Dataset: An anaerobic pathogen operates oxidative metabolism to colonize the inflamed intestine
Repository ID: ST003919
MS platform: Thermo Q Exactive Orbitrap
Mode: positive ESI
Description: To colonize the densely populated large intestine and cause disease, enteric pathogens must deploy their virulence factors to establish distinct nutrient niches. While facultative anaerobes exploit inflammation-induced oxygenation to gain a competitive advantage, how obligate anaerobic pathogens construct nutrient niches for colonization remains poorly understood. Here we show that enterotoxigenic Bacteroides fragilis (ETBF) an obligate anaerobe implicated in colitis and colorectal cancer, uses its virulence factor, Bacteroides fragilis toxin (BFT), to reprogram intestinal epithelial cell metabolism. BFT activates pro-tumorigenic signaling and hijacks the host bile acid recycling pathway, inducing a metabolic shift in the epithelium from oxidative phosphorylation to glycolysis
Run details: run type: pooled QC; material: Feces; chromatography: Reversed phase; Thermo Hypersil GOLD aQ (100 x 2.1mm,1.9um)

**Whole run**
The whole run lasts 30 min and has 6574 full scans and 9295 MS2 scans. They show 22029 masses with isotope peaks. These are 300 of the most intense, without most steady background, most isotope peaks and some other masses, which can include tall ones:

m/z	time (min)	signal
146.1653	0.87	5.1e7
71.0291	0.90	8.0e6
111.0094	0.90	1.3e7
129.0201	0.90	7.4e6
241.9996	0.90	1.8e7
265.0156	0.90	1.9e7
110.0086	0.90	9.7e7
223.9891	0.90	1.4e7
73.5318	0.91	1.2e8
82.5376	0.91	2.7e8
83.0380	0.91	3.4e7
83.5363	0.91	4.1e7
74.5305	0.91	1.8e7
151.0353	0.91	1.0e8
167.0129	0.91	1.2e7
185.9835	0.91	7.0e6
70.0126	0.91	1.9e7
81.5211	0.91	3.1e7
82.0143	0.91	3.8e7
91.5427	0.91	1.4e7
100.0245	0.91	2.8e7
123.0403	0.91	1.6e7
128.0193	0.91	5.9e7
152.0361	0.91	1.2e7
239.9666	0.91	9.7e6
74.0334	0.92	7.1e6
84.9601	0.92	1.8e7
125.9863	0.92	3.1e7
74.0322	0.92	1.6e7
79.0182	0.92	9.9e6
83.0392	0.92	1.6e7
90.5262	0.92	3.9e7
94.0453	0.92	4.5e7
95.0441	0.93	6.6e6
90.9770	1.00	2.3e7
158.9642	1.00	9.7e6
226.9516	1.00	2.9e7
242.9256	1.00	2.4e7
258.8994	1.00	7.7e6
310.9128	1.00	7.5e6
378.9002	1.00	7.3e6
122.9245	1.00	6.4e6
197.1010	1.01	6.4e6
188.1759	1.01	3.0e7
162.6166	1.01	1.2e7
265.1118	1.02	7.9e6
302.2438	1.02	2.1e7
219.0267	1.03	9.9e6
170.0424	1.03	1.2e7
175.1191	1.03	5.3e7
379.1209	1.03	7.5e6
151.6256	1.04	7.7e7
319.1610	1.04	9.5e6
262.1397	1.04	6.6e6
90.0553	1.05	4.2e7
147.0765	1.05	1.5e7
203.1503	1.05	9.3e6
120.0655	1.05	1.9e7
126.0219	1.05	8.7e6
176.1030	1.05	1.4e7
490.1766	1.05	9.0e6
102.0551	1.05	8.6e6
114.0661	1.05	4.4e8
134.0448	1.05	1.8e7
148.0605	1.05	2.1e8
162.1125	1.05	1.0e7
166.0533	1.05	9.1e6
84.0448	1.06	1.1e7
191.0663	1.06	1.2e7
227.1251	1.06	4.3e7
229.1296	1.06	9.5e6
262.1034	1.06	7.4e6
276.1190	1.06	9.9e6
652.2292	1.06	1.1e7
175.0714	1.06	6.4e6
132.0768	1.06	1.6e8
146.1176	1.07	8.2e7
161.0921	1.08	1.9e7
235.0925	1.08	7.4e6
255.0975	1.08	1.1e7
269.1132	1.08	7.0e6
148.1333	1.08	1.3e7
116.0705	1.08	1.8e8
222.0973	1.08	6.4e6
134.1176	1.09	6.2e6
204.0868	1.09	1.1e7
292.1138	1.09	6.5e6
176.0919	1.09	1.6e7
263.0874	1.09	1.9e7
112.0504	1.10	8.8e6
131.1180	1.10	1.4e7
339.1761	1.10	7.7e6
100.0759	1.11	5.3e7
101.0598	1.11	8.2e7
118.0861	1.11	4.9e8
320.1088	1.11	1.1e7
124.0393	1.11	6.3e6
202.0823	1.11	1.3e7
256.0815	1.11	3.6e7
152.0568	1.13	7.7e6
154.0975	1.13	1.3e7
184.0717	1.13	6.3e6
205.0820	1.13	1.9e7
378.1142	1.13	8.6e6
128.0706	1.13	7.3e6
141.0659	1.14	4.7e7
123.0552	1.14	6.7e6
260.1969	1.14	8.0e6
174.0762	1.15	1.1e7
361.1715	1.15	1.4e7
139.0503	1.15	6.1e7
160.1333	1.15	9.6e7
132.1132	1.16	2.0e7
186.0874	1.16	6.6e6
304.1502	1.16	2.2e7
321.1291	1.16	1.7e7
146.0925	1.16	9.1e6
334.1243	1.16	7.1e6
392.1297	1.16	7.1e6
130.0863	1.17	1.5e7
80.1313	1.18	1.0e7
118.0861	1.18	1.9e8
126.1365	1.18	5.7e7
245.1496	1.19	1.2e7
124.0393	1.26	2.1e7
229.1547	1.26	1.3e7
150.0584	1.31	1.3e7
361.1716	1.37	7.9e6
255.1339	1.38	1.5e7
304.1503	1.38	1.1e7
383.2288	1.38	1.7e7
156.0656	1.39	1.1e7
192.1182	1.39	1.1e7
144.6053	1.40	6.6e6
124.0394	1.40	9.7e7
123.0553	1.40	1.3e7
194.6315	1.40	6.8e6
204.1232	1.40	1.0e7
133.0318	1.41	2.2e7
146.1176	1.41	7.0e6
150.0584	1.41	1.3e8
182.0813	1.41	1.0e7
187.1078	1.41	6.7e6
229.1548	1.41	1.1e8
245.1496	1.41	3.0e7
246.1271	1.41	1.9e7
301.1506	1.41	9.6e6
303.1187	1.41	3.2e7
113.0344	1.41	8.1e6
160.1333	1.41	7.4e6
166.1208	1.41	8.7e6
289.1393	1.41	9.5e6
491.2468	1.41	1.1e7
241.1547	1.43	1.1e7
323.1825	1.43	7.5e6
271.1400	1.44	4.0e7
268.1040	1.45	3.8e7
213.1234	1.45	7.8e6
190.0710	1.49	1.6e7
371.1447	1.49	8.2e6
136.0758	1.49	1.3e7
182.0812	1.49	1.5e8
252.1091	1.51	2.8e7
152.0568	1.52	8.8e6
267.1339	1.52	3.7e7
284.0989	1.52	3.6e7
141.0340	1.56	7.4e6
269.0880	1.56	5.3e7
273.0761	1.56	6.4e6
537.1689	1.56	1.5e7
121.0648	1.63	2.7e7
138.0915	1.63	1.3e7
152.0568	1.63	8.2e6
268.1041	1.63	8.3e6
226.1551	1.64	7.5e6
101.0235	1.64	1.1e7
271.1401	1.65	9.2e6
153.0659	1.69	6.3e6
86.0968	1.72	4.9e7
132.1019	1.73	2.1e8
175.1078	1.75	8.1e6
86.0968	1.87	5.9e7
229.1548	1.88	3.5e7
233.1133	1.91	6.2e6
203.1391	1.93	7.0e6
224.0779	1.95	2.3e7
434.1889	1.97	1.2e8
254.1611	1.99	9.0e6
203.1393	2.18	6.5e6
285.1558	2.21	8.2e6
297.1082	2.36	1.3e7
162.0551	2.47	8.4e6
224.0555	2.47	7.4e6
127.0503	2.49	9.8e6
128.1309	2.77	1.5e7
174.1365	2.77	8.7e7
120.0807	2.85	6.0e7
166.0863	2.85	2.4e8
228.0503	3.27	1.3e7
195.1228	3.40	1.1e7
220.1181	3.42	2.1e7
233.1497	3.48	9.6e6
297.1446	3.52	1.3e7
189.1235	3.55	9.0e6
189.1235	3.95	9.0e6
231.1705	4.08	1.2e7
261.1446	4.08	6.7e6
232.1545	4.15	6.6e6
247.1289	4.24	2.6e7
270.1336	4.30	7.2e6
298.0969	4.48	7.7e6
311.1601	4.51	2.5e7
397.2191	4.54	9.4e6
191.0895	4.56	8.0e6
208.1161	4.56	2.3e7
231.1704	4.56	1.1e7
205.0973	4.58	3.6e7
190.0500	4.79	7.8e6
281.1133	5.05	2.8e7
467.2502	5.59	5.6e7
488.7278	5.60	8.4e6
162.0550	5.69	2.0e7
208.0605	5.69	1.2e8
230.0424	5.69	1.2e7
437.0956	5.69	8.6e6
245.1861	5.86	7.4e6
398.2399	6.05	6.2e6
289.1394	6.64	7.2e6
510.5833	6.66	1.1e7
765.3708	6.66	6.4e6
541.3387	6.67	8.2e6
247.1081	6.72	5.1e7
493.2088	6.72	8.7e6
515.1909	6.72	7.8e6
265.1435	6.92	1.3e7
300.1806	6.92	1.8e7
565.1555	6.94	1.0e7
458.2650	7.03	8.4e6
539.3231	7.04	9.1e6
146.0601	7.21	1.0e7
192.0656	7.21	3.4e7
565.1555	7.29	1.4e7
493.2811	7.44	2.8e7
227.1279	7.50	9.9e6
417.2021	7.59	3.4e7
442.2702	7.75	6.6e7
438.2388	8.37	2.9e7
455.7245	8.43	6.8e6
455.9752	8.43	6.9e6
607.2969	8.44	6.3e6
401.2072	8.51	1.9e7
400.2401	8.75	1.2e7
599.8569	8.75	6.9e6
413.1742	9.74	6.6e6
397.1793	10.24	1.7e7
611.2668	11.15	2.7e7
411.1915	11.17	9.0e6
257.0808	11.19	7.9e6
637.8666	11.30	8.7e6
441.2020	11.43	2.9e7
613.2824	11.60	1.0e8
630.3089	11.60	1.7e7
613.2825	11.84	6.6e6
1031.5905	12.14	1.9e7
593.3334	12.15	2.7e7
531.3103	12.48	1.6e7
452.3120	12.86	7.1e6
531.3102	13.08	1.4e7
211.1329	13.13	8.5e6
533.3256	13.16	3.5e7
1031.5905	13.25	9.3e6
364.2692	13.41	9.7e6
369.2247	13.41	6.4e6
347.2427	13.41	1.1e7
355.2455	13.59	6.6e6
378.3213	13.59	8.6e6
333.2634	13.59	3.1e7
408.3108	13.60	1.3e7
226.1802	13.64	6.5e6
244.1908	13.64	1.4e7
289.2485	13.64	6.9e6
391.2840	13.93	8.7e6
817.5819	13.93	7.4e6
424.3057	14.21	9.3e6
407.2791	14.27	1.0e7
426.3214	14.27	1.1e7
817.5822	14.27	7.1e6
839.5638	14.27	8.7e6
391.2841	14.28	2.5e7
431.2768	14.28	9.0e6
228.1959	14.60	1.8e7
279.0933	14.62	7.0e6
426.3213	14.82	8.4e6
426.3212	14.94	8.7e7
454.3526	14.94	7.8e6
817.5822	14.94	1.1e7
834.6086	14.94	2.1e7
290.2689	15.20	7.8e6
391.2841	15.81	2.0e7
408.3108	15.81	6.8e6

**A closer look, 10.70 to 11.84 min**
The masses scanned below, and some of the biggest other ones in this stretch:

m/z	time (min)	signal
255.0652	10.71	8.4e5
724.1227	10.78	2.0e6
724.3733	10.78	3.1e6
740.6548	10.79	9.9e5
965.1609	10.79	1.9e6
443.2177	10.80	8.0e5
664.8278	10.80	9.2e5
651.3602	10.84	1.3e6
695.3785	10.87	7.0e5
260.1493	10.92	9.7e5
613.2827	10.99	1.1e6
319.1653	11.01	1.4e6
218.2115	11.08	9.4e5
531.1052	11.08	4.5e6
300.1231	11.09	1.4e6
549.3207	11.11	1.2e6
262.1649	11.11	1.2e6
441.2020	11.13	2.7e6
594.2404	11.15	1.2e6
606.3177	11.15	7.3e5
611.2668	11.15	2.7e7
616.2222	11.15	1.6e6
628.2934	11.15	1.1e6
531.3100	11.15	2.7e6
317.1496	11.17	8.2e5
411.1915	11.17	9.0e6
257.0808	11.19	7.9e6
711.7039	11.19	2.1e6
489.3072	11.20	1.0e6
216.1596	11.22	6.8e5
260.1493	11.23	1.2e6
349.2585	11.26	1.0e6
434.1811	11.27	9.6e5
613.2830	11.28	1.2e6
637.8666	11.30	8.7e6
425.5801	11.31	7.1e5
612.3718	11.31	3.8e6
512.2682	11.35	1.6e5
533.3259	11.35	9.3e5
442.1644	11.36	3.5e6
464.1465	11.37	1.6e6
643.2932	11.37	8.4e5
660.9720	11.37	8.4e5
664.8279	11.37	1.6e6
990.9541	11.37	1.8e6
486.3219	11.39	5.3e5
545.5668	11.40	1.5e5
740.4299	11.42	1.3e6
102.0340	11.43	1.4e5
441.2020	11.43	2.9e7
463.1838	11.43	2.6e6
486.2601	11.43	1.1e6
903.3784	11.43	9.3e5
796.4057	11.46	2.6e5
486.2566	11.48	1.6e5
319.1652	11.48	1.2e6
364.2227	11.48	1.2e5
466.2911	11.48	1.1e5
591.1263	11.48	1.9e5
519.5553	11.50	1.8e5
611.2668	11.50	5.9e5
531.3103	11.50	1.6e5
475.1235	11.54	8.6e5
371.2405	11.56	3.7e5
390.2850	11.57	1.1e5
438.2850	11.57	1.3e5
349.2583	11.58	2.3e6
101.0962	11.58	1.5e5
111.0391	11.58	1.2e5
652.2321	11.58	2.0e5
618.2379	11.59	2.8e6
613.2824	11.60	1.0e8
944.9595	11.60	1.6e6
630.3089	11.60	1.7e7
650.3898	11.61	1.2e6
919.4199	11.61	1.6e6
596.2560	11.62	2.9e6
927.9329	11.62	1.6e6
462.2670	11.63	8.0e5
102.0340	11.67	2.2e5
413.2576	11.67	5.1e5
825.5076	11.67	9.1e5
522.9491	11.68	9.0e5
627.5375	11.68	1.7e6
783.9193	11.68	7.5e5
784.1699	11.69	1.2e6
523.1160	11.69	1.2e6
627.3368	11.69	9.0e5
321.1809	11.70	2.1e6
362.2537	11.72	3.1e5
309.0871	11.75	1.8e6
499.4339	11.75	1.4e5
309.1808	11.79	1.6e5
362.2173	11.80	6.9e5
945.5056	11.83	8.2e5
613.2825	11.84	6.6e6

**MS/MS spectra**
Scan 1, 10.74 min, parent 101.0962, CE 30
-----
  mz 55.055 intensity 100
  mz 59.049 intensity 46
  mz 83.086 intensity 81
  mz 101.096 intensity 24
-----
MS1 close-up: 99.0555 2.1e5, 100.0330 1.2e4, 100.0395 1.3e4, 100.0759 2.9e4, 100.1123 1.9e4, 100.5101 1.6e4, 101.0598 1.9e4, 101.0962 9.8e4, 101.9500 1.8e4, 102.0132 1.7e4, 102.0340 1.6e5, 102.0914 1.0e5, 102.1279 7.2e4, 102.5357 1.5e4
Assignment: Ion C6H13O+, likely [M+H]+ of C6H12O; structure open. Confidence 0.73.
Annotated peaks: 55.055: C4H7+; 59.049: C3H7O+; 83.086: C6H11+; 101.096: C6H13O+ (precursor)

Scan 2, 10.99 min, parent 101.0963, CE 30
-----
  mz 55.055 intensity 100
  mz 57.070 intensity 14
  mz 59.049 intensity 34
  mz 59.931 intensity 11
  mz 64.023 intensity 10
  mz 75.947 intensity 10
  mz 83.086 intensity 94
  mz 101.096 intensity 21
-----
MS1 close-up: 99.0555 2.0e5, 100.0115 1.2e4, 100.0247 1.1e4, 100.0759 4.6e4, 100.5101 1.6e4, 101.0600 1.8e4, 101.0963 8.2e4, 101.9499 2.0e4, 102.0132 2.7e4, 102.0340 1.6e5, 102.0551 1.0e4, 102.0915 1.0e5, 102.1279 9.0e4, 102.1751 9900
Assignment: Ion C6H13O+, likely [M+H]+ of C6H12O; structure open. Confidence 0.73.
Annotated peaks: 55.055: C4H7+; 57.070: C4H9+; 59.049: C3H7O+; 83.086: C6H11+; 101.096: C6H13O+ (precursor)

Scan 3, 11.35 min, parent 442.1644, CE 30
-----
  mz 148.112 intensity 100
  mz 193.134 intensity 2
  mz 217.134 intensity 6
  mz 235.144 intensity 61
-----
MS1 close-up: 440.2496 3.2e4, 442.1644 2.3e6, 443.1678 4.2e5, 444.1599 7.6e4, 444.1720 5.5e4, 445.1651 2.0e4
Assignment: Candidate ion formulas, none certain: C19H28N3O7S+ 0.85. Top candidate: [M+H]+ of C19H27N3O7S. Under C19H28N3O7S+: fragments: 235.144 C13H19N2O2+, 217.134 C13H17N2O+, 148.112 C10H14N+. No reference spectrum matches.

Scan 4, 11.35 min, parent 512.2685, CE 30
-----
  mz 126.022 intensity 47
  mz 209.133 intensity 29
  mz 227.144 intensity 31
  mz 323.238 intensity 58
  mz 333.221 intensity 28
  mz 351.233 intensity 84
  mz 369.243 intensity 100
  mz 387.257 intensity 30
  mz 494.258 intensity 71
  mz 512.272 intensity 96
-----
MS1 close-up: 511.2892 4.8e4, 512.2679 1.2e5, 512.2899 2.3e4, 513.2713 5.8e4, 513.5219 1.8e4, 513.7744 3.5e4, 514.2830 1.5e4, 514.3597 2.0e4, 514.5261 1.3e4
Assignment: Mass differences fit H2O to 494.258. No confident formula. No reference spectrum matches. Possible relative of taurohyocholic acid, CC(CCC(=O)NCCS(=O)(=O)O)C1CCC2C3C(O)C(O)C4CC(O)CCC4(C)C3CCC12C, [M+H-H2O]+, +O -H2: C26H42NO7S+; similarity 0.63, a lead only.

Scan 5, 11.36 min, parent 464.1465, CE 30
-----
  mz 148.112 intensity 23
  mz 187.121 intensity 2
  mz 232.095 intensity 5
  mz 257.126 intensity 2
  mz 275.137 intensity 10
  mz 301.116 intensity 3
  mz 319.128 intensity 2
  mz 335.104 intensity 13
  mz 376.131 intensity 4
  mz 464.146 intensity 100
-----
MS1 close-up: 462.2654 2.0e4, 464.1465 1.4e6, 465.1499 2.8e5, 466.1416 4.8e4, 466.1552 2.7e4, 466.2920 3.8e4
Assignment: Mass differences fit C5H7NO3 to 335.104. Small ions: 148.112 C10H14N+. No confident formula. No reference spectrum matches.

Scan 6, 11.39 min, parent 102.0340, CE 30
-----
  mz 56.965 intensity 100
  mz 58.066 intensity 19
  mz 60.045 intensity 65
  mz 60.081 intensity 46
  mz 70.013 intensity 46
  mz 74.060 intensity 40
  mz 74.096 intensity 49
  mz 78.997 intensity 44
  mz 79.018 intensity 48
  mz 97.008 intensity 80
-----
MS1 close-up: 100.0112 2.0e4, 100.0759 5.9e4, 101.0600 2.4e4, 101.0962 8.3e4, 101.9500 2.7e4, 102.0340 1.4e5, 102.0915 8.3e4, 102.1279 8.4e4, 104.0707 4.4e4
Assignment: No confident formula. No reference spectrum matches. The spectrum may be mixed.

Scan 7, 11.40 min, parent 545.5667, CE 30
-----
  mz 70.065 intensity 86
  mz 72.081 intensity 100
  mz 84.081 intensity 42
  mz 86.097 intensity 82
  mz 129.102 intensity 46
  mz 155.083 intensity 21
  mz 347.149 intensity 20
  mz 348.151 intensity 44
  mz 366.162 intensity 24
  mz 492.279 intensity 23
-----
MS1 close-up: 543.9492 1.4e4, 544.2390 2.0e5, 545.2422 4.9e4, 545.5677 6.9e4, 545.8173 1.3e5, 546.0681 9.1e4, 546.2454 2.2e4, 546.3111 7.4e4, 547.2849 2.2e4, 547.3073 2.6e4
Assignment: Small ions: 129.102 C6H13N2O+, 86.097 C5H12N+, 72.081 C4H10N+, 70.065 C4H8N+. Possible markers: 86.097 (leucine or isoleucine immonium), 70.065 (proline immonium). No confident formula. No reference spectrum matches. The spectrum may be mixed.

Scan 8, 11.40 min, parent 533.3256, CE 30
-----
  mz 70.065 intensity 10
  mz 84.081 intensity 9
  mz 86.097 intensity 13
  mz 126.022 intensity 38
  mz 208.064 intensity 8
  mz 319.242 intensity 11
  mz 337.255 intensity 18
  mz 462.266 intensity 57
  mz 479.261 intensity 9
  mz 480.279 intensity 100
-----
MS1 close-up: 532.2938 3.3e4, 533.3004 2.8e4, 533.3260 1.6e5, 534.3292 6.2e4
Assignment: [M+NH4]+ of C26H45NO7S; a weak lead is taurohyocholic acid, CC(CCC(=O)NCCS(=O)(=O)O)C1CCC2C3C(O)C(O)C4CC(O)CCC4(C)C3CCC12C or something close to it. Confidence 0.64. Likely class: Steroids and steroid derivatives.
Annotated peaks: 70.065: C4H8N+; 84.081: C5H10N+; 86.097: C5H12N+; 126.022: C2H8NO3S+; 208.064: C7H14NO4S+; 480.279: C26H42NO5S+
Ranked candidates for C26H45NO7S [M+NH4]+: taurohyocholic acid, CC(CCC(=O)NCCS(=O)(=O)O)C1CCC2C3C(O)C(O)C4CC(O)CCC4(C)C3CCC12C 14%; CC(CCC(=O)NCCS(=O)(=O)O)C1CCC2C3(O)CCC4CC(O)CCC4(C)C3CC(O)C12C 9%; something else 77%

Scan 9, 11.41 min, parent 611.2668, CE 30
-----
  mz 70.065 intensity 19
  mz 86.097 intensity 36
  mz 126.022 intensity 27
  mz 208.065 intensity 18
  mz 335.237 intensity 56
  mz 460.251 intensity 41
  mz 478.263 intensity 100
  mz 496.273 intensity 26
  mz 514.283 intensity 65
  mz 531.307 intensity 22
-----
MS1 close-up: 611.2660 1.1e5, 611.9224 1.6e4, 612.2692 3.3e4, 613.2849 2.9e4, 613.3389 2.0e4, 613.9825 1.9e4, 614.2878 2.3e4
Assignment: Ion C26H47N2O10S2+, likely [M+NH4]+ of C26H43NO10S2; structure open. Confidence 0.76.
Annotated peaks: 70.065: C4H8N+; 86.097: C5H12N+; 126.022: C2H8NO3S+; 514.283: C26H44NO7S+
Ranked candidates for C26H43NO10S2 [M+NH4]+: CC(CCC(=O)NCCS(=O)(=O)O)C1CCC2C3C(=O)CC4CC(OS(=O)(=O)O)CCC4(C)C3CC(O)C12C (in silico) 11%; CC(CCC(=O)NCCS(=O)(=O)O)C1CCC2C3C(O)CC4CC(=O)CCC4(C)C3CC(OS(=O)(=O)O)C12C (in silico) 3%; something else 86%

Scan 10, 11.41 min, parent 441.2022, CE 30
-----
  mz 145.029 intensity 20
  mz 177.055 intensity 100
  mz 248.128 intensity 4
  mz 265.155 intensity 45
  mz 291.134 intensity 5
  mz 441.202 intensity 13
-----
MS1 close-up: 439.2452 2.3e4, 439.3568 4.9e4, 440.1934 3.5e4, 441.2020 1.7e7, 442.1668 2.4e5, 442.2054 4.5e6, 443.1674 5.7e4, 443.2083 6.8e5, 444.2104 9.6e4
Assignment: C24H28N2O6, [M+H]+: Diferuloyl putrescine or an isomer (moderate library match). O=C(C=Cc1ccc(O)c(OC)c1)NCCCCNC(=O)C=Cc1ccc(O)c(OC)c1.
Annotated peaks: 145.029: C9H5O2+; 177.055: C10H9O3+; 248.128: C14H18NO3+; 265.155: C14H21N2O3+; 291.134: C15H19N2O4+; 441.202: C24H29N2O6+ (precursor)

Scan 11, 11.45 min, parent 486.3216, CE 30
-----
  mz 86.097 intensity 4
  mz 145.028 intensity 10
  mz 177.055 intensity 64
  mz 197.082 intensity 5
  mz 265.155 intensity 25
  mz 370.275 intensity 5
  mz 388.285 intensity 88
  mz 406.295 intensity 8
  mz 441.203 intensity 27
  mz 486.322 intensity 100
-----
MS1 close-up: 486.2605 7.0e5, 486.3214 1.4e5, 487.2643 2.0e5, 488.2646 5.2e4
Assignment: Ion formula probably C29H44NO5+. This scan alone may not settle the call. Confidence 0.76. The spectrum may be mixed.
Annotated peaks: 86.097: C5H12N+; 145.028: C9H5O2+; 177.055: C10H9O3+; 197.082: C10H13O4+; 370.275: C24H36NO2+; 388.285: C24H38NO3+; 406.295: C24H40NO4+; 486.322: C29H44NO5+ (precursor)

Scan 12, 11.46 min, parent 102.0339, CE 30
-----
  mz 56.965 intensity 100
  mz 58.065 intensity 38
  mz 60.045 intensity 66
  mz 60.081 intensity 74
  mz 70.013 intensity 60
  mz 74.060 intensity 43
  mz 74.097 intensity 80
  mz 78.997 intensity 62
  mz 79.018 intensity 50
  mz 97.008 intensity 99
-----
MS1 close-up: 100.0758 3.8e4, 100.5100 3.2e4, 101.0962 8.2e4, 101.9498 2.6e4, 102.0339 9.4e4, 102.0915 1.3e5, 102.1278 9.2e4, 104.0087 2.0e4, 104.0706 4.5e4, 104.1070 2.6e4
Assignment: No confident formula. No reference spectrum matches. The spectrum may be mixed.

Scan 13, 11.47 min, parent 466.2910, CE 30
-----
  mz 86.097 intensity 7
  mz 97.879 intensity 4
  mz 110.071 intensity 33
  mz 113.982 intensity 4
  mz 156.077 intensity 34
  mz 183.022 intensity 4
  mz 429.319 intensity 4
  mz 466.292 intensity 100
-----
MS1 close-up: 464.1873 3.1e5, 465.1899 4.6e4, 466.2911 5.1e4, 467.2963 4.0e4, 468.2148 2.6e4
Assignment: Small ions: 156.077 C6H10N3O2+, 110.071 C5H8N3+, 86.097 C5H12N+. Possible markers: 110.071 (histidine immonium), 86.097 (leucine or isoleucine immonium). No confident formula. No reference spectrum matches.

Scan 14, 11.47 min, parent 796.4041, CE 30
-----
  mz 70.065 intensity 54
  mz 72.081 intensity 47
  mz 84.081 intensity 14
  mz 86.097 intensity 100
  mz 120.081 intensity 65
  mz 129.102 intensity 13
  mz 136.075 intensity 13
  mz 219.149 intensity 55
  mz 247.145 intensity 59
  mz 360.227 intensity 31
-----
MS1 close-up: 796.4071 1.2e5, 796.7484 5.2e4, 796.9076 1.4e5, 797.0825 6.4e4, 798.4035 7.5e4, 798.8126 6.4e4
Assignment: Small ions: 136.075 C8H10NO+, 129.102 C6H13N2O+, 120.081 C8H10N+, 86.097 C5H12N+, 84.081 C5H10N+, 72.081 C4H10N+, 70.065 C4H8N+. Possible markers: 120.081 (phenylalanine immonium), 86.097 (leucine or isoleucine immonium), 70.065 (proline immonium). No confident formula. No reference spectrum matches. The spectrum may be mixed.

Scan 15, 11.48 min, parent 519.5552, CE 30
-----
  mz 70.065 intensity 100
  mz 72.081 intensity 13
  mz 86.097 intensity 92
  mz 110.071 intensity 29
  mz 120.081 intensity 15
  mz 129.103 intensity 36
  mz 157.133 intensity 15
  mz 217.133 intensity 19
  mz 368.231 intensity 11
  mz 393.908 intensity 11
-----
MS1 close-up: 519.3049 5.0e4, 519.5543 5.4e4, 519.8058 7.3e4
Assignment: Small ions: 157.133 C8H17N2O+, 129.103 C6H13N2O+, 120.081 C8H10N+, 110.071 C5H8N3+, 86.097 C5H12N+, 72.081 C4H10N+, 70.065 C4H8N+. Possible markers: 120.081 (phenylalanine immonium), 110.071 (histidine immonium), 86.097 (leucine or isoleucine immonium). No confident formula. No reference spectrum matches. The spectrum may be mixed.

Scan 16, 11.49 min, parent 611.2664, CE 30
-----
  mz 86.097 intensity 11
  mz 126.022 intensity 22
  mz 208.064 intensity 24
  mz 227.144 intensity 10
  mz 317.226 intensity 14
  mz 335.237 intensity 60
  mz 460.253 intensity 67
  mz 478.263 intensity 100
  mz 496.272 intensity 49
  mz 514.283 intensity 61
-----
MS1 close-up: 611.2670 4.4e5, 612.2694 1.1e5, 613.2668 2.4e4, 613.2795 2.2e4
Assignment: Ion C26H47N2O10S2+, likely [M+NH4]+ of C26H43NO10S2; structure open. Confidence 0.76.
Annotated peaks: 86.097: C5H12N+; 126.022: C2H8NO3S+; 208.064: C7H14NO4S+; 227.144: C16H19O+; 514.283: C26H44NO7S+
Ranked candidates for C26H43NO10S2 [M+NH4]+: CC(CCC(=O)NCCS(=O)(=O)O)C1CCC2C3C(=O)CC4CC(OS(=O)(=O)O)CCC4(C)C3CC(O)C12C (in silico) 11%; CC(CCC(=O)NCCS(=O)(=O)O)C1CCC2C3C(O)CC4CC(=O)CCC4(C)C3CC(OS(=O)(=O)O)C12C (in silico) 3%; something else 86%

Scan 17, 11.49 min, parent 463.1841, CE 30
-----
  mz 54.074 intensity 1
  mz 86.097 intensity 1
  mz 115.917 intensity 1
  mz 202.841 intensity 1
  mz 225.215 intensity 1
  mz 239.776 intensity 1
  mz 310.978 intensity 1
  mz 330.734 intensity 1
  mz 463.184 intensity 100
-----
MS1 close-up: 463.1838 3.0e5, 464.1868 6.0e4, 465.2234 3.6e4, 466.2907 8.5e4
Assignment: Elutes with scan 10, and together they fit one molecule, C24H28N2O6, as [M+H]+ there and [M+Na]+ here. The ion is then C24H28N2NaO6+.

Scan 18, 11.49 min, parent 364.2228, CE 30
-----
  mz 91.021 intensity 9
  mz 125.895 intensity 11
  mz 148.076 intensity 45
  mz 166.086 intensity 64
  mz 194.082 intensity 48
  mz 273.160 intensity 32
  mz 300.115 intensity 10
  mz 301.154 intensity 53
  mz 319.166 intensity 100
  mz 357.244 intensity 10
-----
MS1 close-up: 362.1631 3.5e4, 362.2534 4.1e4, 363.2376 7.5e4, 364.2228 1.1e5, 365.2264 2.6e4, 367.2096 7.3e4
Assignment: Mass differences fit C2H7N to 319.166, C3H9NO2 to 273.160. Small ions: 166.086 C9H12NO2+. No confident formula. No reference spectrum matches.

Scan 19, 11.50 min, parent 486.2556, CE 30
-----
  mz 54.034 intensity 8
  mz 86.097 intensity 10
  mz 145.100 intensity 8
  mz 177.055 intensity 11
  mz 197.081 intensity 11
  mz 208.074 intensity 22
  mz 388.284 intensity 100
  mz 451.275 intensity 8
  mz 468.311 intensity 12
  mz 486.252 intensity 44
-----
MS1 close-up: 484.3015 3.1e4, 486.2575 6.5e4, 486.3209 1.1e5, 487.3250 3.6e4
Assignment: Small ions: 86.097 C5H12N+, 54.034 C3H4N+. No confident formula. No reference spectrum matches. The spectrum may be mixed.

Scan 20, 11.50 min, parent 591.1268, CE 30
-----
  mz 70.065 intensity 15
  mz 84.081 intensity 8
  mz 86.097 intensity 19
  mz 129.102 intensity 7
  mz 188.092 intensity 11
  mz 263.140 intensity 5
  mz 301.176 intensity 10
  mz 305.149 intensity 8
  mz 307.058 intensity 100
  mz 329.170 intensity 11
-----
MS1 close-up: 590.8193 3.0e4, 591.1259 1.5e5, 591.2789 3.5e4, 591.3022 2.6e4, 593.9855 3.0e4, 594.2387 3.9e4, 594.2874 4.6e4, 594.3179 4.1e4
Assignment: Small ions: 129.102 C6H13N2O+, 86.097 C5H12N+, 84.081 C5H10N+, 70.065 C4H8N+. Possible markers: 86.097 (leucine or isoleucine immonium). No confident formula. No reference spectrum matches.

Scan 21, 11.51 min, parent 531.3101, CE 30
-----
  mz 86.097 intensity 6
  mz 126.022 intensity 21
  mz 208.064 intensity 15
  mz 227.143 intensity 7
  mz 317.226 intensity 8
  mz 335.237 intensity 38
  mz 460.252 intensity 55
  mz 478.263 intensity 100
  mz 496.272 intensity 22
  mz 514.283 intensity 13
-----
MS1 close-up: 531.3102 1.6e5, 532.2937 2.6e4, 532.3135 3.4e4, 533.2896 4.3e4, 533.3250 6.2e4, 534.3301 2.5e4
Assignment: Ion C26H47N2O7S+, likely [M+NH4]+ of C26H43NO7S; structure open. Confidence 0.97.
Annotated peaks: 86.097: C5H12N+; 126.022: C2H8NO3S+; 208.064: C7H14NO4S+; 227.143: C16H19O+; 460.252: C26H38NO4S+; 478.263: C26H40NO5S+; 496.272: C26H42NO6S+; 514.283: C26H44NO7S+

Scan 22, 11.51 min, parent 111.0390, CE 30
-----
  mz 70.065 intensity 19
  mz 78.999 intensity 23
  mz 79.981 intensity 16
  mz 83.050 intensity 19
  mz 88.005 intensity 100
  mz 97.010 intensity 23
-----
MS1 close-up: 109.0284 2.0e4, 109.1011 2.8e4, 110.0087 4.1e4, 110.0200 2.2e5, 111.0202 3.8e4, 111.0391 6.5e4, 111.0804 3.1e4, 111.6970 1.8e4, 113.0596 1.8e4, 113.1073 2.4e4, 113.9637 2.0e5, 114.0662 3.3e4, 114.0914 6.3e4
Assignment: No confident formula. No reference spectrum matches. The spectrum may be mixed.

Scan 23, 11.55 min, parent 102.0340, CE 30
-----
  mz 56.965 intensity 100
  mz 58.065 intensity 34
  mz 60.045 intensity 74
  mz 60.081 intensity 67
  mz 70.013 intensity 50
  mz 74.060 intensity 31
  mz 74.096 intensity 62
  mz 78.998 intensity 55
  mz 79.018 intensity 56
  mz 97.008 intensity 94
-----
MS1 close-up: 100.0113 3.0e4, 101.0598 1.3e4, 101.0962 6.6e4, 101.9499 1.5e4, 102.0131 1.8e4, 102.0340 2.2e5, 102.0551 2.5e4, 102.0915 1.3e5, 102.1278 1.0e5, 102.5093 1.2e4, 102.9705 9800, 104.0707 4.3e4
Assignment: No confident formula. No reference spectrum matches. The spectrum may be mixed.

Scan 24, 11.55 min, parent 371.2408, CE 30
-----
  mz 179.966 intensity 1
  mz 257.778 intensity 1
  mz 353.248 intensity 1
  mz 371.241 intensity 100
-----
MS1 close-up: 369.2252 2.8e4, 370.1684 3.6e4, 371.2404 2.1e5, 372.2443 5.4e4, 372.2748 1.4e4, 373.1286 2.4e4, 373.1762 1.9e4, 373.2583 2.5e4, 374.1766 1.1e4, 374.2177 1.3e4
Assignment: The ion is C18H36NaO6+. Another ion of the same compound would help confirm this.

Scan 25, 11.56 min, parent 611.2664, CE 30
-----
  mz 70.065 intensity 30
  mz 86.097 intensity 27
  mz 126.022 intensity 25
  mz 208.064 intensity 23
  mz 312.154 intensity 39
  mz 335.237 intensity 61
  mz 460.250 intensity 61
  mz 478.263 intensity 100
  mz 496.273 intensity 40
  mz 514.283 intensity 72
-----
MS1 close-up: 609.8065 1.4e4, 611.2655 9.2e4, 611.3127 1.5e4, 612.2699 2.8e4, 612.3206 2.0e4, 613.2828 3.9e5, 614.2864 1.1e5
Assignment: Ion C26H47N2O10S2+, likely [M+NH4]+ of C26H43NO10S2; structure open. Confidence 0.75.
Annotated peaks: 70.065: C4H8N+; 86.097: C5H12N+; 126.022: C2H8NO3S+; 208.064: C7H14NO4S+; 460.250: C23H40O7S+•; 514.283: C26H44NO7S+
Ranked candidates for C26H43NO10S2 [M+NH4]+: CC(CCC(=O)NCCS(=O)(=O)O)C1CCC2C3C(=O)CC4CC(OS(=O)(=O)O)CCC4(C)C3CC(O)C12C (in silico) 11%; CC(CCC(=O)NCCS(=O)(=O)O)C1CCC2C3C(O)CC4CC(=O)CCC4(C)C3CC(OS(=O)(=O)O)C12C (in silico) 3%; something else 86%

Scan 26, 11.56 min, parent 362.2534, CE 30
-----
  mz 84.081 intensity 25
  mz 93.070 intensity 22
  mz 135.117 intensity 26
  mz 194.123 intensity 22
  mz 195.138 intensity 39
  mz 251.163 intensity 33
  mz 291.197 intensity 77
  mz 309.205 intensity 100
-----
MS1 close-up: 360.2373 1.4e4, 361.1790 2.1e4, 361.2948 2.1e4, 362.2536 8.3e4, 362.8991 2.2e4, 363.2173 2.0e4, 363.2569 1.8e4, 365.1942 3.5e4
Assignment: Ion formula probably C18H36NO6+. Confidence 0.51.
Annotated peaks: 84.081: C5H10N+; 93.070: C7H9+; 135.117: C10H15+; 195.138: C12H19O2+; 291.197: C18H27O3+

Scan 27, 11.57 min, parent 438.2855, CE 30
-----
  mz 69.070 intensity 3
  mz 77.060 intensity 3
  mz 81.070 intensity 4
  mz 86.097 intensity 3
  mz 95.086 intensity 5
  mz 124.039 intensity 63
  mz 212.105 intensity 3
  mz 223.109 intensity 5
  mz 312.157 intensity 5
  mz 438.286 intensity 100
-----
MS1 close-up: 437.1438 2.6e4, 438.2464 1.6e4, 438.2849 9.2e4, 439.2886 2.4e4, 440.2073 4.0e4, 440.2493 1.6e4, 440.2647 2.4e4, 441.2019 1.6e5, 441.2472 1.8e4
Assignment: Ion formula probably C24H40NO6+. Another ion of the same compound would help confirm this. Confidence 0.68.
Annotated peaks: 69.070: C5H9+; 77.060: C3H9O2+; 81.070: C6H9+; 86.097: C5H12N+; 95.086: C7H11+; 124.039: C6H6NO2+; 438.286: C24H40NO6+ (precursor)

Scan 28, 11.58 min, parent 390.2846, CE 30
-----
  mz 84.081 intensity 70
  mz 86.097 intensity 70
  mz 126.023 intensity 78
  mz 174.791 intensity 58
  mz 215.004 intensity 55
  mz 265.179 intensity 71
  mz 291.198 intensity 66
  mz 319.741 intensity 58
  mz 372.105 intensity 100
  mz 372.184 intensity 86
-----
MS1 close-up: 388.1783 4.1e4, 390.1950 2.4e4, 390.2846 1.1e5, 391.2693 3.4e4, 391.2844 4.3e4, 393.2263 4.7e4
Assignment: Ion formula probably C20H40NO6+. Another ion of the same compound would help confirm this.

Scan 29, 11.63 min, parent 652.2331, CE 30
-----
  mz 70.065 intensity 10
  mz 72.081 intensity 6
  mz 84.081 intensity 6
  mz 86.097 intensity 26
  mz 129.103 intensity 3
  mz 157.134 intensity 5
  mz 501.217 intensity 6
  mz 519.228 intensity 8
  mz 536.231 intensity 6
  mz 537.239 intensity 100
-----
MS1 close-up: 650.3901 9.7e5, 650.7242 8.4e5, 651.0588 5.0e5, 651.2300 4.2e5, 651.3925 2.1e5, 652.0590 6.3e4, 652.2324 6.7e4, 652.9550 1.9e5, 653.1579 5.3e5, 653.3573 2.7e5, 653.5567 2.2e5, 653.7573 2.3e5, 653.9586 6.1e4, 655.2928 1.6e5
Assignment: Small ions: 86.097 C5H12N+, 72.081 C4H10N+, 70.065 C4H8N+. Possible markers: 86.097 (leucine or isoleucine immonium). No confident formula. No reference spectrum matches.

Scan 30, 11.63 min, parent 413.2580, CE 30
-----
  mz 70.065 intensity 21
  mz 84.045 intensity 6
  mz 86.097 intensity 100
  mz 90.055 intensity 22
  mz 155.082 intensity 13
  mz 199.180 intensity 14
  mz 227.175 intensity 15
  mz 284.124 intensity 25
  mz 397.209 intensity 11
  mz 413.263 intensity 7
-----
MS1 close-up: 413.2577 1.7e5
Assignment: Small ions: 155.082 C7H11N2O2+, 90.055 C3H8NO2+, 86.097 C5H12N+, 84.045 C4H6NO+, 70.065 C4H8N+. Possible markers: 86.097 (leucine or isoleucine immonium), 70.065 (proline immonium). Candidate ion formulas, none certain: C20H37N4O3S+ 0.34. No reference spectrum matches.

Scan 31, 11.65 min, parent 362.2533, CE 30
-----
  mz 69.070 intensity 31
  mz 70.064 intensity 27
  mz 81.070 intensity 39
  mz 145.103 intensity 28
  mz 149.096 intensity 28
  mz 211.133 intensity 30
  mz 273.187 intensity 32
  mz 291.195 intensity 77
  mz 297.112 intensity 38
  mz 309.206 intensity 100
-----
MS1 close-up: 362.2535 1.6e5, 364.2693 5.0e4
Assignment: The ion is C18H36NO6+. This scan alone may not settle the call. Confidence 0.98.
Annotated peaks: 69.070: C5H9+; 81.070: C6H9+; 149.096: C10H13O+; 309.206: C18H29O4+

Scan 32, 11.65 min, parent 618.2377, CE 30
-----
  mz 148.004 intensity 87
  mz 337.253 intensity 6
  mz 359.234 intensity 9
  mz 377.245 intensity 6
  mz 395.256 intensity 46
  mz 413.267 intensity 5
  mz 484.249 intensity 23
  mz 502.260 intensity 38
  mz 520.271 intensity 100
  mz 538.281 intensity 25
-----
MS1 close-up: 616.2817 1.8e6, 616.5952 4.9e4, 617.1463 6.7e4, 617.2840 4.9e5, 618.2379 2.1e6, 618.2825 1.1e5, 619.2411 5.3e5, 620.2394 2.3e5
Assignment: [M+Na]+ of C26H45NO10S2; a weak lead is 3-Sulfocholyltaurine, CC(CCC(=O)NCCS(=O)(=O)O)C1CCC2C3C(O)CC4CC(OS(=O)(=O)O)CCC4(C)C3CC(O)C12C or something close to it. Confidence 0.52.
Annotated peaks: 413.267: C24H38NaO4+; 484.249: C25H40O7S+•; 502.260: C25H42O8S+•; 520.271: C26H43NNaO6S+; 538.281: C26H45NNaO7S+
Ranked candidates for C26H45NO10S2 [M+Na]+: 3-Sulfocholyltaurine, CC(CCC(=O)NCCS(=O)(=O)O)C1CCC2C3C(O)CC4CC(OS(=O)(=O)O)CCC4(C)C3CC(O)C12C 14%; CC(CCC(=O)NCCS(=O)(=O)O)C1CCC2C3C(OS(=O)(=O)O)CC4CC(O)CCC4(C)C3CC(O)C12C 9%; CC(CCC(=O)NCCS(=O)(=O)O)C1CCC2C3C(OS(=O)(=O)O)C(O)C4CC(O)CCC4(C)C3CCC12C 7%; something else 70%

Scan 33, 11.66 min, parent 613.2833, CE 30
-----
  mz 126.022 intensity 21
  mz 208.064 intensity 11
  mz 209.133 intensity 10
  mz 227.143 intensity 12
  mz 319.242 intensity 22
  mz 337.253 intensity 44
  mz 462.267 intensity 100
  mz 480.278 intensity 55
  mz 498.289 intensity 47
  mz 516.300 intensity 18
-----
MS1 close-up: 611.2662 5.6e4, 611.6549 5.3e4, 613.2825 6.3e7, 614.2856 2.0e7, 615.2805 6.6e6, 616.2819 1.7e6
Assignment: Appears at about the same time as scan 32, and together they fit one molecule, C26H45NO10S2, as [M+Na]+ there and [M+NH4]+ here. The ion is then C26H49N2O10S2+.

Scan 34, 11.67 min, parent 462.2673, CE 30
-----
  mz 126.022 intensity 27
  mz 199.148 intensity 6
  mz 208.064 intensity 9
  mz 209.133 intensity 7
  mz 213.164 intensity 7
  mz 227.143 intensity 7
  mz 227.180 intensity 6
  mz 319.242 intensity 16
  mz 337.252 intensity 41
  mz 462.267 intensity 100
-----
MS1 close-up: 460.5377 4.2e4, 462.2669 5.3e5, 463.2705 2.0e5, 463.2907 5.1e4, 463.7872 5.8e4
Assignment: Ion formula probably C26H40NO4S+. Possibly formed in the source. Confidence 0.64.
Annotated peaks: 126.022: C2H8NO3S+; 199.148: C15H19+; 208.064: C7H14NO4S+; 209.133: C16H17+; 213.164: C16H21+; 227.143: C16H19O+; 227.180: C17H23+; 319.242: C24H31+; 337.252: C24H33O+; 462.267: C26H40NO4S+ (precursor)

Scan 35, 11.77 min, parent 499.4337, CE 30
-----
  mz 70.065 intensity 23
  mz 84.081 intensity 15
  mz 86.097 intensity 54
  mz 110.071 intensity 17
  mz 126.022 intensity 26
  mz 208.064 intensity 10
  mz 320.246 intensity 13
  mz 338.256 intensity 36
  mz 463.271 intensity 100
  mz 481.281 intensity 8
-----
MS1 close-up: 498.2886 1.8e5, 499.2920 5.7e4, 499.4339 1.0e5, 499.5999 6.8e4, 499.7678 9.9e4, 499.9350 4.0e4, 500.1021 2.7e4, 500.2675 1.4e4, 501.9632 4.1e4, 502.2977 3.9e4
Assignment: Small ions: 110.071 C5H8N3+, 86.097 C5H12N+, 84.081 C5H10N+, 70.065 C4H8N+. Possible markers: 110.071 (histidine immonium), 86.097 (leucine or isoleucine immonium), 84.081 (lysine or pipecolate immonium). No confident formula. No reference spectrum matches. The spectrum may be mixed.

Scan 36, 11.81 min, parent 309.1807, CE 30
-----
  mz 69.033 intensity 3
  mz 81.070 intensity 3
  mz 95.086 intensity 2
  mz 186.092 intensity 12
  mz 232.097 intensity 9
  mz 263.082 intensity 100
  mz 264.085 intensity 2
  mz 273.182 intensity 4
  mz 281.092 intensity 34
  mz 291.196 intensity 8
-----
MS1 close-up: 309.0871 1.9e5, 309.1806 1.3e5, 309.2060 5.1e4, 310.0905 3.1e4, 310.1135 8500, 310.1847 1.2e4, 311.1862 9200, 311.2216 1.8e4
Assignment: Ion formula probably C16H25N2O4+. This spectrum alone may not be enough to confirm it. The spectrum may be mixed.

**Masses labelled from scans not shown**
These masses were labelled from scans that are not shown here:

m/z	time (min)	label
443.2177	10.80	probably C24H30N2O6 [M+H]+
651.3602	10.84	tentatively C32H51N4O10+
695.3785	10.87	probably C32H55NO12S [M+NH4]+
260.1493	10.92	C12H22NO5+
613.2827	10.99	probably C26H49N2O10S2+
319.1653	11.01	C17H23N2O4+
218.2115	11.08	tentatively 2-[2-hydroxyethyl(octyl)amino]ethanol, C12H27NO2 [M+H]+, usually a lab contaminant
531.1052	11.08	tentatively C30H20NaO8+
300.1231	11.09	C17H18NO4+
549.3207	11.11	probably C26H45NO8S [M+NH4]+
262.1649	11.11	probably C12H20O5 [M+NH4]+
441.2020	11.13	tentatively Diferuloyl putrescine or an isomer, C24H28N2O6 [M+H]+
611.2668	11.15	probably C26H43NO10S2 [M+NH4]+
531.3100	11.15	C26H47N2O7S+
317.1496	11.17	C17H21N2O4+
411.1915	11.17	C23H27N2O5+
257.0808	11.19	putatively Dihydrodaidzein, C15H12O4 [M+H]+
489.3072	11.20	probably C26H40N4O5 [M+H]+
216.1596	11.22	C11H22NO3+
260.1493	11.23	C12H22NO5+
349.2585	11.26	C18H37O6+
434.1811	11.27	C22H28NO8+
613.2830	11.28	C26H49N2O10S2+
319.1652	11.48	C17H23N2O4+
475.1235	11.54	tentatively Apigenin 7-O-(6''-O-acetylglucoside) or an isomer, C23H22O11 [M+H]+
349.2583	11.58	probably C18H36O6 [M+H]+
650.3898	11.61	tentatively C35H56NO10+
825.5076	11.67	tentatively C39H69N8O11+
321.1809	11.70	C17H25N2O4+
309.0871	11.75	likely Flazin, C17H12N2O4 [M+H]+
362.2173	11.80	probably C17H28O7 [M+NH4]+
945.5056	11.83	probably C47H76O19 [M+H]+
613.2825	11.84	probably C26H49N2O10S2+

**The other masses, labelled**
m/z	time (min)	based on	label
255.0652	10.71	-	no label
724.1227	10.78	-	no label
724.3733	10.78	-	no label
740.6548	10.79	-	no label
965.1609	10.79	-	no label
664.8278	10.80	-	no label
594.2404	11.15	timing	probably [M+H]+ of the molecule that gives 611.2668 (C26H43NO10S2)
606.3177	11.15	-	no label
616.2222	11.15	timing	probably [M+Na]+ of the molecule that gives 611.2668 (C26H43NO10S2)
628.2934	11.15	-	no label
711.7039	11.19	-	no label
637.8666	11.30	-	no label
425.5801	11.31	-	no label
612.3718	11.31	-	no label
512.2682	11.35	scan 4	no label
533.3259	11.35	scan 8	tentatively taurohyocholic acid or an isomer, C26H45NO7S [M+NH4]+
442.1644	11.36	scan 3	no label
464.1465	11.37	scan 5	no label
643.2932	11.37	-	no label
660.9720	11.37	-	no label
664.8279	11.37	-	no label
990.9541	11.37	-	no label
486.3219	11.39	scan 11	tentatively C29H44NO5+ (the spectrum may be mixed)
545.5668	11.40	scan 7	no label
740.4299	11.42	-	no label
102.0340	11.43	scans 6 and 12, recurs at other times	no label (perhaps background, or a peak's tail)
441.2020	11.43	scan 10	tentatively Diferuloyl putrescine or an isomer, C24H28N2O6 [M+H]+
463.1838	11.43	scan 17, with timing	probably [M+Na]+ of the molecule that gives 441.2020 (tentatively Diferuloyl putrescine or an isomer)
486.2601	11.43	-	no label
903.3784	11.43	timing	probably [2M+Na]+ of the molecule that gives 441.2020 (tentatively Diferuloyl putrescine or an isomer)
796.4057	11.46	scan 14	no label
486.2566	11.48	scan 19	no label
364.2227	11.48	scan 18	no label
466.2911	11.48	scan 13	no label
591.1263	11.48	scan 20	no label
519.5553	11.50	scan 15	no label
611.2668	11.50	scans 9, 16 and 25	probably C26H43NO10S2 [M+NH4]+
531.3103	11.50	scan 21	probably C26H43NO7S [M+NH4]+
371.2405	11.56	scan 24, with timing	probably [M+Na]+ of the molecule that gives 349.2583 (C18H36O6)
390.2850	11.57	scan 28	tentatively C20H40NO6+
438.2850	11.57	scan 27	tentatively C24H40NO6+
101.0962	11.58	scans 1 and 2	probably C6H12O [M+H]+
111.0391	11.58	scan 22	no label
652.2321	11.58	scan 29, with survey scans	probably an isotope peak of 651.2298
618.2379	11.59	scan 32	tentatively 3-Sulfocholyltaurine or an isomer, C26H45NO10S2 [M+Na]+
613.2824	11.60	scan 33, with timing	probably [M+NH4]+ of the molecule that gives 618.2379 (tentatively 3-Sulfocholyltaurine or an isomer)
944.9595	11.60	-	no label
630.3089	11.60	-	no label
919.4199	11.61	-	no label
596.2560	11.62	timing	probably [M+H]+ of the molecule that gives 618.2379 (tentatively 3-Sulfocholyltaurine or an isomer)
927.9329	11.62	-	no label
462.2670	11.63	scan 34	tentatively C26H40NO4S+
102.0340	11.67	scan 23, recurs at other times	no label (perhaps background, or a peak's tail)
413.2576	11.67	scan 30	no label
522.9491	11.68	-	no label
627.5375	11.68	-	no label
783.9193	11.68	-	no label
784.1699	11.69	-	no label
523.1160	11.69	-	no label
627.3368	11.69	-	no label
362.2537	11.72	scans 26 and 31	tentatively C18H36NO6+
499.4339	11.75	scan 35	no label
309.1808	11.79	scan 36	tentatively C16H25N2O4+ (the spectrum may be mixed)

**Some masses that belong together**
- At 11.15 min, 3 masses probably come from one molecule, C26H43NO10S2: 611.2668 [M+NH4]+, 594.2404 [M+H]+ and 616.2222 [M+Na]+.
- At 11.43 min, 3 masses probably come from one molecule, tentatively Diferuloyl putrescine or an isomer (C24H28N2O6): 441.2020 [M+H]+, 463.1838 [M+Na]+ and 903.3784 [2M+Na]+.
- At 11.58 min, 2 masses probably come from one molecule, C18H36O6: 349.2583 [M+H]+ and 371.2405 [M+Na]+.
- At 11.59 min, 3 masses probably come from one molecule, tentatively 3-Sulfocholyltaurine or an isomer (C26H45NO10S2): 618.2379 [M+Na]+, 596.2560 [M+H]+ and 613.2824 [M+NH4]+.